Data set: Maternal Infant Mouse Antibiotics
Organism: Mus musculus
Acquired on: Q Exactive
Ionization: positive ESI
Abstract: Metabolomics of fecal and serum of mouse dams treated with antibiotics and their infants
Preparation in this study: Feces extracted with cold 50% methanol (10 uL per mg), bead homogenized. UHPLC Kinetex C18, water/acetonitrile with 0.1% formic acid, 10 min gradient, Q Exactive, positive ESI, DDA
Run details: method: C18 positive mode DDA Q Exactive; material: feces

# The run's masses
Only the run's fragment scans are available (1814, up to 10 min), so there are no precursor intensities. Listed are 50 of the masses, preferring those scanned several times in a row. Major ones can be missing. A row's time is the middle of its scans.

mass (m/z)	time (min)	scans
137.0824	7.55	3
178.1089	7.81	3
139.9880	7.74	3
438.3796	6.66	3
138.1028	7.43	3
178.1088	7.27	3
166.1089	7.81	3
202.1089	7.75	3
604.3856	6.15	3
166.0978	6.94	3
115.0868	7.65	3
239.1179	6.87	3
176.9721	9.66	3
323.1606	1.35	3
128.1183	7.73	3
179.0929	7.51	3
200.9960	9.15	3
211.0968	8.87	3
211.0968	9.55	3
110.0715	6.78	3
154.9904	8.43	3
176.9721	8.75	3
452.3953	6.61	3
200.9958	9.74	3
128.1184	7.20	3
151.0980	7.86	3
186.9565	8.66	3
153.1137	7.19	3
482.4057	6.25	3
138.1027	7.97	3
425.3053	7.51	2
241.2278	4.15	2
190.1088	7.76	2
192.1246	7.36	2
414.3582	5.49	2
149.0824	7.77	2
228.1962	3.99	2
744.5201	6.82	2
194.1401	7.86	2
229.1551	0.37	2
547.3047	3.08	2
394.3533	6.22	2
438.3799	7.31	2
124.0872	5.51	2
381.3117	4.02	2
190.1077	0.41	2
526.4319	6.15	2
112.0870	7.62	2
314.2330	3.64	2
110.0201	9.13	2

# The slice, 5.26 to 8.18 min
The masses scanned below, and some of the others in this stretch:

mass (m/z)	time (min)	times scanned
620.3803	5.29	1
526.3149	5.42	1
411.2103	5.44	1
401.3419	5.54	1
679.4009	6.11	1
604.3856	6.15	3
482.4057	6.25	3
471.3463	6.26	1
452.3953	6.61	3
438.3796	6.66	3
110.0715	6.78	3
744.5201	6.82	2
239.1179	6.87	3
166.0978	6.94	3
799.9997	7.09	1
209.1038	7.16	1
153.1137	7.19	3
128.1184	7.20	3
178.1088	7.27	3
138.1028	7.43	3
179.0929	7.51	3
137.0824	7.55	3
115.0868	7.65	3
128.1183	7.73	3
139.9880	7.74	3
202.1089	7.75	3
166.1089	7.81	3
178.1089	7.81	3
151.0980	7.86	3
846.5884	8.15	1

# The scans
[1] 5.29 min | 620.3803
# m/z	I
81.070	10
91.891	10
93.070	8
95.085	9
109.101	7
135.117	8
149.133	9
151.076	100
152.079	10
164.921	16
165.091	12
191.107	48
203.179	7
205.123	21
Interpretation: Ion formula probably C34H54NO9+.
Assigned peaks: m/z 205.123 C13H17O2+; m/z 203.179 C15H23+; m/z 191.107 C12H15O2+; m/z 165.091 C10H13O2+; m/z 151.076 C9H11O2+; m/z 149.133 C11H17+; m/z 135.117 C10H15+; m/z 109.101 C8H13+; m/z 95.085 C7H11+; m/z 93.070 C7H9+; m/z 81.070 C6H9+

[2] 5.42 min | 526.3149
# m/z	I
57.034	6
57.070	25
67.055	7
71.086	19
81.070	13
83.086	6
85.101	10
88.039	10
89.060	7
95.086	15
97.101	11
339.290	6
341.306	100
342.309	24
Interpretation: Composition C24H49NO9P+; not identified further. Class: Glycerophospholipids.
Assigned peaks: m/z 341.306 C21H41O3+; m/z 339.290 C21H39O3+; m/z 97.101 C7H13+; m/z 95.086 C7H11+; m/z 89.060 C4H9O2+; m/z 88.039 C3H6NO2+; m/z 85.101 C6H13+; m/z 83.086 C6H11+; m/z 81.070 C6H9+; m/z 71.086 C5H11+; m/z 67.055 C5H7+; m/z 57.070 C4H9+; m/z 57.034 C3H5O+

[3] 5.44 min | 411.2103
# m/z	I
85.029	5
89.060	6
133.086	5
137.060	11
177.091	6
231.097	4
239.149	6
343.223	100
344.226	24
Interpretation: Fragments with one fitting formula: 137.060 C8H9O2+, 133.086 C6H13O3+, 89.060 C4H9O2+, 85.029 C4H5O2+.

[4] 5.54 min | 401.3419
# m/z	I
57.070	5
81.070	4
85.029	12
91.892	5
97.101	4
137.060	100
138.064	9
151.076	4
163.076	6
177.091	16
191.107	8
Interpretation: Ion formula probably C27H45O2+.
Assigned peaks: m/z 191.107 C12H15O2+; m/z 177.091 C11H13O2+; m/z 163.076 C10H11O2+; m/z 151.076 C9H11O2+; m/z 137.060 C8H9O2+; m/z 97.101 C7H13+; m/z 85.029 C4H5O2+; m/z 81.070 C6H9+; m/z 57.070 C4H9+

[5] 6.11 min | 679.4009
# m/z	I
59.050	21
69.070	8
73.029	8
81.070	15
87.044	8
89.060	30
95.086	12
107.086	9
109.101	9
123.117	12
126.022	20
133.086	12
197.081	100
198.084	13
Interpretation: Ion formula probably C36H59N2O8S+.
Assigned peaks: m/z 197.081 C10H13O4+; m/z 126.022 C2H8NO3S+; m/z 123.117 C9H15+; m/z 109.101 C8H13+; m/z 107.086 C8H11+; m/z 95.086 C7H11+; m/z 87.044 C4H7O2+; m/z 81.070 C6H9+; m/z 73.029 C3H5O2+; m/z 69.070 C5H9+; m/z 59.050 C3H7O+

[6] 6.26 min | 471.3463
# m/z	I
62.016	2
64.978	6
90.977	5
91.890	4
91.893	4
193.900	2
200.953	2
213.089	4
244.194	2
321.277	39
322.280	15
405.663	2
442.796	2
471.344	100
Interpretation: Ion formula probably C28H48NaO4+. This scan alone may not settle the call.
Assigned peaks: m/z 471.344 C28H48NaO4+ precursor; m/z 321.277 C19H38NaO2+; m/z 213.089 C12H14NaO2+

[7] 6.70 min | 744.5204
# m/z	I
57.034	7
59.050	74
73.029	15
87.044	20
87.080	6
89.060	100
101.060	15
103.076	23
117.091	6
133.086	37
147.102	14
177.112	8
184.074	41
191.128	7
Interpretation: Fragments with one fitting formula: 147.102 C7H15O3+, 133.086 C6H13O3+, 117.091 C6H13O2+, 103.076 C5H11O2+, 101.060 C5H9O2+, 89.060 C4H9O2+, 87.080 C5H11O+, 87.044 C4H7O2+, 73.029 C3H5O2+, 59.050 C3H7O+, 57.034 C3H5O+. Formula candidates: C40H75NO9P+ 0.10.

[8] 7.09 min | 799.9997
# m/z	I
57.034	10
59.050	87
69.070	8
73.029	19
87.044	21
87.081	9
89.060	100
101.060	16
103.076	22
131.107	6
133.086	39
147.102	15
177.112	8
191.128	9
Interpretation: Fragments with one fitting formula: 147.102 C7H15O3+, 133.086 C6H13O3+, 131.107 C7H15O2+, 103.076 C5H11O2+, 101.060 C5H9O2+, 89.060 C4H9O2+, 87.081 C5H11O+, 87.044 C4H7O2+, 73.029 C3H5O2+, 69.070 C5H9+, 59.050 C3H7O+, 57.034 C3H5O+.

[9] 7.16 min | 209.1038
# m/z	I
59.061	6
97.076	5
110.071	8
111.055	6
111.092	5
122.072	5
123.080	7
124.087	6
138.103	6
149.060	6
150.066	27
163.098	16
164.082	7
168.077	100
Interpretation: Composition C9H13N4O2+; not identified further.
Assigned peaks: m/z 168.077 C7H10N3O2+; m/z 164.082 C8H10N3O+; m/z 163.098 C8H11N4+; m/z 150.066 C7H8N3O+; m/z 138.103 C7H12N3+; m/z 124.087 C6H10N3+; m/z 122.072 C6H8N3+; m/z 111.092 C6H11N2+; m/z 111.055 C5H7N2O+; m/z 110.071 C5H8N3+; m/z 97.076 C5H9N2+; m/z 59.061 C2H7N2+

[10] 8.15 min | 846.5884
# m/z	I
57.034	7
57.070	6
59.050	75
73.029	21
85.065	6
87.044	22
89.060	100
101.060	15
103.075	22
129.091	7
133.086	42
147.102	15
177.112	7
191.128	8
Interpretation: Fragments with one fitting formula: 147.102 C7H15O3+, 133.086 C6H13O3+, 129.091 C7H13O2+, 103.075 C5H11O2+, 101.060 C5H9O2+, 89.060 C4H9O2+, 87.044 C4H7O2+, 85.065 C5H9O+, 73.029 C3H5O2+, 59.050 C3H7O+, 57.070 C4H9+, 57.034 C3H5O+.

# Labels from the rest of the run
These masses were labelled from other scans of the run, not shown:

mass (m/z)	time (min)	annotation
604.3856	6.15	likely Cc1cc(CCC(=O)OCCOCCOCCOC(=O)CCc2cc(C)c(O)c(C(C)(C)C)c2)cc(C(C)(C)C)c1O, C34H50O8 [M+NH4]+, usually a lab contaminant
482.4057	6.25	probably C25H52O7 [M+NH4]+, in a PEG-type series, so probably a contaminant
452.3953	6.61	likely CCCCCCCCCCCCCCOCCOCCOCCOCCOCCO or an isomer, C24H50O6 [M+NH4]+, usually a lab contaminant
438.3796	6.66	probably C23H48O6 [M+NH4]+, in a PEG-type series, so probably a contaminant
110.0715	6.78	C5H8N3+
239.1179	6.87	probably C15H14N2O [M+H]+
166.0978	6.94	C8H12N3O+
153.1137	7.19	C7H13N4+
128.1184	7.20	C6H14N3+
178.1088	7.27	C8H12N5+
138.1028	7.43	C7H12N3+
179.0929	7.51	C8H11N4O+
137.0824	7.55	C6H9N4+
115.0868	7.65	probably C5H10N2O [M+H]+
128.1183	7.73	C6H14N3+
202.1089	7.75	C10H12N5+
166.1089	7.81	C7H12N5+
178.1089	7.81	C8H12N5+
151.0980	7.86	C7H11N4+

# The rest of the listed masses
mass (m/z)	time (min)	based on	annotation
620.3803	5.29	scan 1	tentatively C34H54NO9+
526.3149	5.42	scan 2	C24H49NO9P+
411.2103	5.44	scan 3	not assigned
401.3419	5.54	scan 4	tentatively C27H45O2+
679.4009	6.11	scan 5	tentatively C36H59N2O8S+
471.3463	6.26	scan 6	tentatively C28H48NaO4+
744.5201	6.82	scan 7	not assigned
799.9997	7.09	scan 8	not assigned
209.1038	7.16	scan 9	C9H13N4O2+
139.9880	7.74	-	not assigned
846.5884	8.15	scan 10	not assigned